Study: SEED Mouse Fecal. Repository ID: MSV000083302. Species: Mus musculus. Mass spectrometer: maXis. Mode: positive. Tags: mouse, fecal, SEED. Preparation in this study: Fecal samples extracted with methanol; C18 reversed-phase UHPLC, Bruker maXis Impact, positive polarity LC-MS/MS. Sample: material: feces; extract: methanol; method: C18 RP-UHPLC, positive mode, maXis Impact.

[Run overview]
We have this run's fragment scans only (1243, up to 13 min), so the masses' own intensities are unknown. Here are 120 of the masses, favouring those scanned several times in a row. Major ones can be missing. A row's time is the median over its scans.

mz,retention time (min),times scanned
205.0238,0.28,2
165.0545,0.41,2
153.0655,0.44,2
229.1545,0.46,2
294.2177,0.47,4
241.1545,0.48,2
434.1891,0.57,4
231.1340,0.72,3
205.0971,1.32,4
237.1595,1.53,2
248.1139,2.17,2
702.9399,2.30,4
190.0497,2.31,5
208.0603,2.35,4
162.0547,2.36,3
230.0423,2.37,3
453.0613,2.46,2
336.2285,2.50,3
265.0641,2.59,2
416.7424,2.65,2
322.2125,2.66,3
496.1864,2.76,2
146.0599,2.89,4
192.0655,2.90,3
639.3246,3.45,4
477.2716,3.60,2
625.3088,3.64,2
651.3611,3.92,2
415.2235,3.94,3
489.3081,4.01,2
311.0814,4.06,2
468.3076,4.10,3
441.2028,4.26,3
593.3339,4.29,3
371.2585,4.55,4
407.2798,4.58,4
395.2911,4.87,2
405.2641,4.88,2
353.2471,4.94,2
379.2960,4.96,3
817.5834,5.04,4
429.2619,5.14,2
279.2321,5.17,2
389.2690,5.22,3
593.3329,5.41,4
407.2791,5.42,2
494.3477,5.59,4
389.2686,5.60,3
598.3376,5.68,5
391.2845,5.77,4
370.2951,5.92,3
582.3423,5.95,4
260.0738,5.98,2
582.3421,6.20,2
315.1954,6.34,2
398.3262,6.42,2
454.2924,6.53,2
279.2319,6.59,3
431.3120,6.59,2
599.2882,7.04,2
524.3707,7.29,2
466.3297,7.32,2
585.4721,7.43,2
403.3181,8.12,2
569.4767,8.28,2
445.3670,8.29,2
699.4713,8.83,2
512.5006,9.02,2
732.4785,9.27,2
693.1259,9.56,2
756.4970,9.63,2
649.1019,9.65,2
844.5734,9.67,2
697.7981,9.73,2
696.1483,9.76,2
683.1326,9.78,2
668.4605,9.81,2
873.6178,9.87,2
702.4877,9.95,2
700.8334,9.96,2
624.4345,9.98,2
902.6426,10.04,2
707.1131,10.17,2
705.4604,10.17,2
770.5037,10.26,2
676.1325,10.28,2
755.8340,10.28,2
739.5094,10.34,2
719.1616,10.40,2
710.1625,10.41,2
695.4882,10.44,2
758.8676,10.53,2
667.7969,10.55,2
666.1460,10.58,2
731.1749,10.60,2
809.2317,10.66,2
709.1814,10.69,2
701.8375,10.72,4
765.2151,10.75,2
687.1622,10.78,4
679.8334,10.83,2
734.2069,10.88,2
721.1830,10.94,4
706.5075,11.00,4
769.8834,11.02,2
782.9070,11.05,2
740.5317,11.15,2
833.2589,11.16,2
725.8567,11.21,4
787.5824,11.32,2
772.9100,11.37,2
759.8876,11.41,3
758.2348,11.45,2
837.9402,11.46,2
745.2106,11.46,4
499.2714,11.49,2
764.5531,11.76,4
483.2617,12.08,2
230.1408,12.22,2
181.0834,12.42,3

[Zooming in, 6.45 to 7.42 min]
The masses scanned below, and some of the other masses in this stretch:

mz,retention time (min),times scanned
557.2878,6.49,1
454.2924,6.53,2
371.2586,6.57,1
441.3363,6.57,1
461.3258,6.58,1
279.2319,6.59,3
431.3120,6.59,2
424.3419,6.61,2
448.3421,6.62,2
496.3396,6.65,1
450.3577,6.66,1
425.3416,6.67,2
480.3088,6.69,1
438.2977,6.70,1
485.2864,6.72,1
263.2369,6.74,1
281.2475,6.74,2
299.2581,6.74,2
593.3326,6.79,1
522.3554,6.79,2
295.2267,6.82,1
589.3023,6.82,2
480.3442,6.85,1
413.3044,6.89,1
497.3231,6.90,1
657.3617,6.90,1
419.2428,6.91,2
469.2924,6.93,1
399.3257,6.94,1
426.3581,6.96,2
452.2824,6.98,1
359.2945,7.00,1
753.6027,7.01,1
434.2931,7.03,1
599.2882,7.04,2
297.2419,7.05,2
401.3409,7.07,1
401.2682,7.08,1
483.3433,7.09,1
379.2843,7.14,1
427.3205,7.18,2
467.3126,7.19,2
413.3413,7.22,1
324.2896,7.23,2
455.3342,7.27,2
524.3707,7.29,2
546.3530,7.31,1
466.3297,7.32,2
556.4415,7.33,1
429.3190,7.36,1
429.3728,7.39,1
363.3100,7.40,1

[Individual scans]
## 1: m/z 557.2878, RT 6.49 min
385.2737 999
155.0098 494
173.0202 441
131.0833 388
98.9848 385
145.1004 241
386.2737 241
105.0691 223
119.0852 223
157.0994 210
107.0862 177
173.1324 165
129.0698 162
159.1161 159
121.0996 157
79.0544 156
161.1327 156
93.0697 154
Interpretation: A weak lead: LPG 22:6, C28H45O9P, [M+H]+.
Annotated peaks:
- 79.0544 C6H7+
- 93.0697 C7H9+
- 98.9848 H4O4P+
- 105.0691 C8H9+
- 107.0862 C8H11+
- 119.0852 C9H11+
- 129.0698 C10H9+
- 145.1004 C11H13+
- 155.0098 C3H8O5P+
- 159.1161 C12H15+
- 161.1327 C12H17+
- 173.0202 C3H10O6P+
- 173.1324 C13H17+
- 385.2737 C25H37O3+

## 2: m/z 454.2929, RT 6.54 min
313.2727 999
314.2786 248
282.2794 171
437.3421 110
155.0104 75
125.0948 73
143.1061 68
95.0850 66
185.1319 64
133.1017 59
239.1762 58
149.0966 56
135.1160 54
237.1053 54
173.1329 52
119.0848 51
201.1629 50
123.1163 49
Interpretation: Fragments are those of a lysophosphatidylethanolamine. Mass fits LPE 16:0, C21H44NO7P, as [M+H]+.
Annotated peaks:
- 95.0850 C7H11+
- 119.0848 C9H11+
- 123.1163 C9H15+
- 133.1017 C10H13+
- 135.1160 C10H15+
- 143.1061 C8H15O2+
- 149.0966 C10H13O+
- 155.0104 C3H8O5P+
- 173.1329 C13H17+
- 185.1319 C14H17+
- 201.1629 C15H21+
- 239.1762 C11H28O3P+
- 282.2794 C18H36NO+
- 313.2727 C19H37O3+

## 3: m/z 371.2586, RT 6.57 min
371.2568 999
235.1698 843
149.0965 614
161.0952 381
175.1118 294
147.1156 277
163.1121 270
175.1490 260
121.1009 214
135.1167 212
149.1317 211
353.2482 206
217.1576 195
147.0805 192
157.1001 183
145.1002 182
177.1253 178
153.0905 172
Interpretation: Level 2: C24H34O3 | [M+H]+ | CC(CCC(=O)O)C1CCC2C3=CC=C4CC(=O)CCC4(C)C3CCC21C.
Annotated peaks:
- 121.1009 C9H13+
- 135.1167 C10H15+
- 145.1002 C11H13+
- 147.0805 C10H11O+
- 147.1156 C11H15+
- 149.0965 C10H13O+
- 149.1317 C11H17+
- 153.0905 C9H13O2+
- 157.1001 C12H13+
- 161.0952 C11H13O+
- 163.1121 C11H15O+
- 175.1118 C12H15O+
- 217.1576 C15H21O+
- 235.1698 C15H23O2+
- 353.2482 C24H33O2+ (H2O lost)
- 371.2568 C24H35O3+ (precursor)

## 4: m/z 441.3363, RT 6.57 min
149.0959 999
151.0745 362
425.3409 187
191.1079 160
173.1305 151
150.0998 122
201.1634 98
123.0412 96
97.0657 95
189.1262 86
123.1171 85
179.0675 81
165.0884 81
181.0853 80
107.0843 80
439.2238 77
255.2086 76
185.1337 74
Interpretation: Composition C29H45O3+; not identified further.
Annotated peaks:
- 123.1171 C9H15+
- 149.0959 C10H13O+
- 151.0745 C9H11O2+
- 181.0853 C10H13O3+
- 189.1262 C13H17O+
- 201.1634 C15H21+

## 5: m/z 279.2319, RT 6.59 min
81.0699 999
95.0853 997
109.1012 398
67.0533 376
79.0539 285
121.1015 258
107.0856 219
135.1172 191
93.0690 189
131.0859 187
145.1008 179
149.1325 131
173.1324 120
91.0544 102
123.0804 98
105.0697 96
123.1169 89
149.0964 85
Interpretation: Composition C18H31O2+; not identified further.
Annotated peaks:
- 67.0533 C5H7+
- 79.0539 C6H7+
- 81.0699 C6H9+
- 91.0544 C7H7+
- 93.0690 C7H9+
- 95.0853 C7H11+
- 105.0697 C8H9+
- 107.0856 C8H11+
- 109.1012 C8H13+
- 121.1015 C9H13+
- 123.0804 C8H11O+
- 123.1169 C9H15+
- 131.0859 C10H11+
- 135.1172 C10H15+
- 145.1008 C11H13+
- 149.0964 C10H13O+
- 149.1325 C11H17+

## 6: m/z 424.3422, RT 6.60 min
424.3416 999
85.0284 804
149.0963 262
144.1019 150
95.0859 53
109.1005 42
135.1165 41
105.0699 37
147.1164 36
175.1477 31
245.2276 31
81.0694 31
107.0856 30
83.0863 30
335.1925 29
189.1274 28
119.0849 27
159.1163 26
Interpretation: [M+H]+ of CAR 18:2, C25H45NO4 (rule-based lipid annotation).
Annotated peaks:
- 85.0284 C4H5O2+
- 95.0859 C7H11+
- 105.0699 C8H9+
- 109.1005 C8H13+
- 135.1165 C10H15+
- 144.1019 C7H14NO2+
- 147.1164 C11H15+
- 149.0963 C10H13O+
- 424.3416 C25H46NO4+ (precursor)

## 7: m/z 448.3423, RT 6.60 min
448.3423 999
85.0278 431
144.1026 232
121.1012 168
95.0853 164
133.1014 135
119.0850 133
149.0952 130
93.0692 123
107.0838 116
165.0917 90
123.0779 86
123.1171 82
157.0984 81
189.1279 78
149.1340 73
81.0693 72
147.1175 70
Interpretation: Composition C27H46NO4+; not identified further.
Annotated peaks:
- 81.0693 C6H9+
- 85.0278 C4H5O2+
- 93.0692 C7H9+
- 95.0853 C7H11+
- 119.0850 C9H11+
- 121.1012 C9H13+
- 123.1171 C9H15+
- 133.1014 C10H13+
- 144.1026 C7H14NO2+
- 147.1175 C11H15+
- 149.0952 C10H13O+
- 165.0917 C10H13O2+
- 189.1279 C13H17O+
- 448.3423 C27H46NO4+ (precursor)

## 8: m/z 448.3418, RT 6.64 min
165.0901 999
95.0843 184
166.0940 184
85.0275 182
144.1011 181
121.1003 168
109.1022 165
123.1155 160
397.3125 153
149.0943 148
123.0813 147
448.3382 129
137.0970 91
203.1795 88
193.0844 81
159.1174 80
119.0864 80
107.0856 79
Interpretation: Composition C27H46NO4+; not identified further.
Annotated peaks:
- 85.0275 C4H5O2+
- 107.0856 C8H11+
- 121.1003 C9H13+
- 144.1011 C7H14NO2+
- 159.1174 C12H15+
- 165.0901 C10H13O2+
- 203.1795 C15H23+
- 448.3382 C27H46NO4+ (precursor)

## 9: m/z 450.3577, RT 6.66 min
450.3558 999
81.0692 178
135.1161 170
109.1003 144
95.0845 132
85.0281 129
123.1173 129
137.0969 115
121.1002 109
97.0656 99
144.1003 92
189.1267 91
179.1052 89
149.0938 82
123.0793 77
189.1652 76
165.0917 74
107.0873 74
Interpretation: Composition C27H48NO4+; not identified further.

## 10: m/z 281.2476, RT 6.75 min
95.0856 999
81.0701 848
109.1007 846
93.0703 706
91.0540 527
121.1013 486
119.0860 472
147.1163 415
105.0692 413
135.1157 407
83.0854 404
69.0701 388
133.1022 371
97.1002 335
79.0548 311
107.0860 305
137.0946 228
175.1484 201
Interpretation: Composition C18H33O2+; not identified further.
Annotated peaks:
- 69.0701 C5H9+
- 79.0548 C6H7+
- 81.0701 C6H9+
- 83.0854 C6H11+
- 91.0540 C7H7+
- 93.0703 C7H9+
- 95.0856 C7H11+
- 97.1002 C7H13+
- 105.0692 C8H9+
- 107.0860 C8H11+
- 109.1007 C8H13+
- 119.0860 C9H11+
- 121.1013 C9H13+
- 135.1157 C10H15+
- 147.1163 C11H15+

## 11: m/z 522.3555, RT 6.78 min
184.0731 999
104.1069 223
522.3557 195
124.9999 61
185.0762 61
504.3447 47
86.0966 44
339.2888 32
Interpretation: LPC 18:1, C26H52NO7P, [M+H]+; lysophosphatidylcholine by its class-specific fragments.
Annotated peaks:
- 86.0966 C5H12N+
- 104.1069 C5H14NO+
- 124.9999 C2H6O4P+
- 184.0731 C5H15NO4P+
- 504.3447 C26H51NO6P+ (H2O lost)
- 522.3557 C26H53NO7P+ (precursor)

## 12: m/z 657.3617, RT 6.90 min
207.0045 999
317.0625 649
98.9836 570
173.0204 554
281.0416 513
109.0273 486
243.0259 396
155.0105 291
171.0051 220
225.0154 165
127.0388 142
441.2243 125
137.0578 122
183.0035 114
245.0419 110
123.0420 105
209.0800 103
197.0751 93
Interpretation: Low-mass fragments fit 127.0388 C6H7O3+.

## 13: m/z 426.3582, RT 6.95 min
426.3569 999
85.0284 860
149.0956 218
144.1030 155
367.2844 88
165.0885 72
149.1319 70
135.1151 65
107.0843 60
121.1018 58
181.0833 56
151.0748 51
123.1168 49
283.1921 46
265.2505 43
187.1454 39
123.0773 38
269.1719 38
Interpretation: [M+H]+ of CAR 18:1, C25H47NO4 (rule-based lipid annotation). Double-bond position and branching are not determined.
Annotated peaks:
- 85.0284 C4H5O2+
- 121.1018 C9H13+
- 123.1168 C9H15+
- 149.0956 C10H13O+
- 149.1319 C11H17+
- 151.0748 C9H11O2+
- 367.2844 C22H39O4+ (C3H9N lost)
- 426.3569 C25H48NO4+ (precursor)

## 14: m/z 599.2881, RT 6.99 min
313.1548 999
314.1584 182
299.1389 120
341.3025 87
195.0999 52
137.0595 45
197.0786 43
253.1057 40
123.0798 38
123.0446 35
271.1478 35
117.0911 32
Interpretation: C34H39N4O6+; most likely C34H38N4O6 as [M+H]+. No structure assigned. A better scan would help confirm this.
Annotated peaks:
- 137.0595 C8H9O2+
- 253.1057 C13H17O5+
- 299.1389 C17H19N2O3+
- 313.1548 C18H21N2O3+
Candidates for C34H38N4O6 [M+H]+, with the chance of each:
- C=CC1=C(C)C(=Cc2[nH]c(Cc3[nH]c(C=C4NC(=O)C(C)=C4C=C)c(C)c3CCC(=O)O)c(CCC(=O)OC)c2C)NC1=O (0.14)
- C=CC1=C(C)C(=O)NC1=Cc1[nH]c(C(C)c2[nH]c(C=C3NC(=O)C(C)=C3C=C)c(C)c2CCC(=O)O)c(CCC(=O)O)c1C (0.08)
- C=CC1=C(C)C(=Cc2[nH]c(Cc3[nH]c(C=C4NC(=O)C(C)=C4C=C)c(C)c3CCC(=O)OC)c(CCC(=O)O)c2C)NC1=O (0.06)
- C=CC1=C(C)C(=O)NC1=Cc1[nH]c(Cc2[nH]c(C=C3NC(=O)C(C)=C3C=C)c(C)c2CCC(=O)OC)c(CCC(=O)O)c1C (0.04)
- none of these (0.68)

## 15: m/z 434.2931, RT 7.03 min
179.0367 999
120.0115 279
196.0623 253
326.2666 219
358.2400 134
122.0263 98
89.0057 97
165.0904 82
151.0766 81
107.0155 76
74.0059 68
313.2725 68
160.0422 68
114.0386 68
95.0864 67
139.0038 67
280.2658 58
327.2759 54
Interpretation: C22H44NO5S+; most likely C22H43NO5S as [M+H]+. No structure assigned.
Annotated peaks:
- 74.0059 C2H4NS+
- 89.0057 C3H5OS+
- 107.0155 C3H7O2S+
- 120.0115 C3H6NO2S+
- 122.0263 C3H8NO2S+
- 160.0422 C6H10NO2S+
- 165.0904 C10H13O2+
- 179.0367 C6H11O4S+
- 313.2725 C19H37O3+
- 358.2400 C19H36NO3S+ (C3H8O2 lost)
Candidates for C22H43NO5S [M+H]+, with the chance of each:
- CCCCCCCCCCCCCCCC(=O)NC(CSCC(O)CO)C(=O)O (0.50)
- CCCCCCCCCCCCCCCC(=O)NC(CSC(CO)CO)C(=O)O (0.09)
- none of these (0.41)

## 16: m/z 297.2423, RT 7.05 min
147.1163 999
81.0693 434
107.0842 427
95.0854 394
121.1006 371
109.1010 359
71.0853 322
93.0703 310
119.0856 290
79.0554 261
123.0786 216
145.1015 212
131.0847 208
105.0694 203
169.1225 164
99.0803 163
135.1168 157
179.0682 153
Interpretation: Composition C18H33O3+; not identified further.
Annotated peaks:
- 71.0853 C5H11+
- 81.0693 C6H9+
- 93.0703 C7H9+
- 95.0854 C7H11+
- 99.0803 C6H11O+
- 105.0694 C8H9+
- 109.1010 C8H13+
- 119.0856 C9H11+
- 121.1006 C9H13+
- 131.0847 C10H11+
- 135.1168 C10H15+
- 145.1015 C11H13+
- 147.1163 C11H15+
- 169.1225 C10H17O2+

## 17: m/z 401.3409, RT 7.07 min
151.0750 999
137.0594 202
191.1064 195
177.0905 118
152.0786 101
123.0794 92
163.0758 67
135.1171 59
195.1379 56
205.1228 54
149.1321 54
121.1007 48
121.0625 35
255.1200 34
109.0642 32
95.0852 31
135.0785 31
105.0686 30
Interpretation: Tentative formulas, best first: C27H45O2+ 0.82. Assuming C27H45O2+: fragment formulas: 205.1228 C13H17O2+, 195.1379 C12H19O2+, 191.1064 C12H15O2+, 177.0905 C11H13O2+, 163.0758 C10H11O2+, 151.0750 C9H11O2+, 149.1321 C11H17+, 137.0594 C8H9O2+, 135.1171 C10H15+, 123.0794 C8H11O+, 121.1007 C9H13+.

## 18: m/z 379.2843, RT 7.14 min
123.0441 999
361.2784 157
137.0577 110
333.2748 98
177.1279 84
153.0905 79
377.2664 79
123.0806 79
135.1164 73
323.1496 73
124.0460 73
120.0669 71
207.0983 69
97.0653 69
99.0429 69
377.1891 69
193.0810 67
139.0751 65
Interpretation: Composition C23H39O4+; not identified further.
Annotated peaks:
- 97.0653 C6H9O+
- 123.0441 C7H7O2+
- 123.0806 C8H11O+
- 135.1164 C10H15+
- 139.0751 C8H11O2+
- 153.0905 C9H13O2+
- 177.1279 C12H17O+

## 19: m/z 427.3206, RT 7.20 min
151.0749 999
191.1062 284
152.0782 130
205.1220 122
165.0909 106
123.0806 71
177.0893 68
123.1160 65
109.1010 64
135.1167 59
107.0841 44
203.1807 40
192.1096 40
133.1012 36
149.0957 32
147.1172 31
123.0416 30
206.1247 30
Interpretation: Tentative composition C28H43O3+. Likely class: Prenol lipids.
Annotated peaks:
- 109.1010 C8H13+
- 123.0806 C8H11O+
- 123.1160 C9H15+
- 135.1167 C10H15+
- 151.0749 C9H11O2+
- 165.0909 C10H13O2+
- 191.1062 C12H15O2+
- 205.1220 C13H17O2+
Candidates for C28H42O3 [M+H]+, with the chance of each:
- 13'-Hydroxy-gamma-tocotrienol, CC(=CCCC(C)=CCCC(C)=CCCC1(C)CCc2cc(O)c(C)c(C)c2O1)CO (0.29)
- none of these (0.71)

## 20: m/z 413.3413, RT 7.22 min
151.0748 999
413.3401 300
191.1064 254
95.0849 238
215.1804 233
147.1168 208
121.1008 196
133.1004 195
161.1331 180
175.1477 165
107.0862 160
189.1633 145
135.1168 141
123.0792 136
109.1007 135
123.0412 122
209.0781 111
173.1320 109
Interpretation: Composition C28H45O2+; not identified further.
Annotated peaks:
- 95.0849 C7H11+
- 107.0862 C8H11+
- 109.1007 C8H13+
- 121.1008 C9H13+
- 133.1004 C10H13+
- 135.1168 C10H15+
- 147.1168 C11H15+
- 151.0748 C9H11O2+
- 161.1331 C12H17+
- 173.1320 C13H17+
- 175.1477 C13H19+
- 189.1633 C14H21+
- 191.1064 C12H15O2+
- 413.3401 C28H45O2+ (precursor)

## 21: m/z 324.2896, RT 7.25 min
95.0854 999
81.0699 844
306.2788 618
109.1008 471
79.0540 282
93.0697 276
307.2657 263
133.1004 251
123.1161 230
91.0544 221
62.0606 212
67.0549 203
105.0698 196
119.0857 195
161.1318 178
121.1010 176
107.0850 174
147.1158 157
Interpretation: Composition C20H38NO2+; not identified further.
Annotated peaks:
- 62.0606 C2H8NO+
- 67.0549 C5H7+
- 79.0540 C6H7+
- 81.0699 C6H9+
- 91.0544 C7H7+
- 93.0697 C7H9+
- 95.0854 C7H11+
- 105.0698 C8H9+
- 107.0850 C8H11+
- 109.1008 C8H13+
- 119.0857 C9H11+
- 121.1010 C9H13+
- 123.1161 C9H15+
- 133.1004 C10H13+
- 147.1158 C11H15+
- 161.1318 C12H17+
- 306.2788 C20H36NO+ (H2O lost)

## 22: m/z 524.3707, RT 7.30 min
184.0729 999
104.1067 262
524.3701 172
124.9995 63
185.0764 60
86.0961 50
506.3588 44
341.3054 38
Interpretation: Fragments are those of a lysophosphatidylcholine. Mass fits LPC 18:0, C26H54NO7P, as [M+H]+.
Annotated peaks:
- 86.0961 C5H12N+
- 104.1067 C5H14NO+
- 124.9995 C2H6O4P+
- 184.0729 C5H15NO4P+
- 506.3588 C26H53NO6P+ (H2O lost)
- 524.3701 C26H55NO7P+ (precursor)

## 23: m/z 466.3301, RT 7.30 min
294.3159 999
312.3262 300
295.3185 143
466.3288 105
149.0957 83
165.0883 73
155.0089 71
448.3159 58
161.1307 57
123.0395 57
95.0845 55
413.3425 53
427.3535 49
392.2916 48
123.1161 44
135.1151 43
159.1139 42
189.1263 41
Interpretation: C23H49NO6P+; most likely C23H48NO6P as [M+H]+. No structure assigned.
Annotated peaks:
- 95.0845 C7H11+
- 123.1161 C9H15+
- 149.0957 C10H13O+
- 189.1263 C13H17O+
- 294.3159 C20H40N+
- 312.3262 C20H42NO+
- 392.2916 C20H43NO4P+ (C3H6O2 lost)
- 448.3159 C23H47NO5P+ (H2O lost)
- 466.3288 C23H49NO6P+ (precursor)
Candidates for C23H48NO6P [M+H]+, with the chance of each:
- CCCCCCCCC=CCCCCCCCCNCCOP(=O)(O)OCC(O)CO (in silico) (0.09)
- none of these (0.91)

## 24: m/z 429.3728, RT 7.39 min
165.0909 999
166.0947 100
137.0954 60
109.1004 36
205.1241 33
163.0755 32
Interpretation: Composition C29H49O2+; not identified further.
Annotated peaks:
- 137.0954 C9H13O+
- 165.0909 C10H13O2+

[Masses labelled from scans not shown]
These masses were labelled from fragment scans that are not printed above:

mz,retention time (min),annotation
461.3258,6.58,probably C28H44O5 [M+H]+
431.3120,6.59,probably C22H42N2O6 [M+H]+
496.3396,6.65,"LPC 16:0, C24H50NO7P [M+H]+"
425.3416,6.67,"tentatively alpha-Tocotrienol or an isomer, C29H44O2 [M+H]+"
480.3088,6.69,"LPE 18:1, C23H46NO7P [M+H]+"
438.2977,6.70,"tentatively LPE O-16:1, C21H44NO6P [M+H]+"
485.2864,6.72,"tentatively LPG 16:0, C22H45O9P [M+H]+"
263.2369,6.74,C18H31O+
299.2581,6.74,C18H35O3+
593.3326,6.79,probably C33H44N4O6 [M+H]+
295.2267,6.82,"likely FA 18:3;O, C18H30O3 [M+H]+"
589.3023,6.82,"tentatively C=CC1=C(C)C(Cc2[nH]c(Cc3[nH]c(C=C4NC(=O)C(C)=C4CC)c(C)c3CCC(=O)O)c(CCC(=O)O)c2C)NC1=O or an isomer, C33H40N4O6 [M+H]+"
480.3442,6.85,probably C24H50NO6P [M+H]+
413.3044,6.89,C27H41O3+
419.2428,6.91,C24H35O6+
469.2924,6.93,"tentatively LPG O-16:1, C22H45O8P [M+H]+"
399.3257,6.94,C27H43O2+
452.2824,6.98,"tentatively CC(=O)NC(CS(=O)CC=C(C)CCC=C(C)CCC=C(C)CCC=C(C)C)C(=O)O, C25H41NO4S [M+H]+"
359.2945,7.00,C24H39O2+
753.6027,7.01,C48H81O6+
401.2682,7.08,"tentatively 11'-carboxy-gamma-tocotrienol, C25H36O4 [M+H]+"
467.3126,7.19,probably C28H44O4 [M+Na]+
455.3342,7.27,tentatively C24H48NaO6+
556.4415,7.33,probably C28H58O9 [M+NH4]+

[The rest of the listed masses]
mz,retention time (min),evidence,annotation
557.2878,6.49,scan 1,"tentatively LPG 22:6, C28H45O9P [M+H]+"
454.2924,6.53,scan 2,"LPE 16:0, C21H44NO7P [M+H]+"
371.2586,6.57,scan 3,"putatively CC(CCC(=O)O)C1CCC2C3=CC=C4CC(=O)CCC4(C)C3CCC21C, C24H34O3 [M+H]+"
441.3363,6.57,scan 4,C29H45O3+
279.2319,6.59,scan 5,C18H31O2+
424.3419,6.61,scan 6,"CAR 18:2, C25H45NO4 [M+H]+"
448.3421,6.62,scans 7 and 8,C27H46NO4+
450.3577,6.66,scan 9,probably C27H48NO4+
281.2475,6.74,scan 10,C18H33O2+
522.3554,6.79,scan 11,"LPC 18:1, C26H52NO7P [M+H]+"
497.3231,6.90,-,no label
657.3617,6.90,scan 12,no label
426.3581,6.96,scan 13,"CAR 18:1, C25H47NO4 [M+H]+"
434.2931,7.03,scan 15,probably C22H43NO5S [M+H]+
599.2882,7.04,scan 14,probably C34H38N4O6 [M+H]+
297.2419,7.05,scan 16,C18H33O3+
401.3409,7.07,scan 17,no label
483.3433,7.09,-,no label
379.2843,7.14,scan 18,C23H39O4+
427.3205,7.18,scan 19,tentatively C28H43O3+
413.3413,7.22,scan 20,C28H45O2+
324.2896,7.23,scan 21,C20H38NO2+
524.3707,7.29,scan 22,"LPC 18:0, C26H54NO7P [M+H]+"
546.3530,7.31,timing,probably [M+Na]+ of the molecule that gives 524.3707 (LPC 18:0)
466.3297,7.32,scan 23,probably C23H48NO6P [M+H]+
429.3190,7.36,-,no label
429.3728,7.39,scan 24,C29H49O2+
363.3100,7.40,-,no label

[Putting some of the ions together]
- At 7.29 min, 2 masses probably come from one molecule, LPC 18:0 (C26H54NO7P): 524.3707 [M+H]+ and 546.3530 [M+Na]+.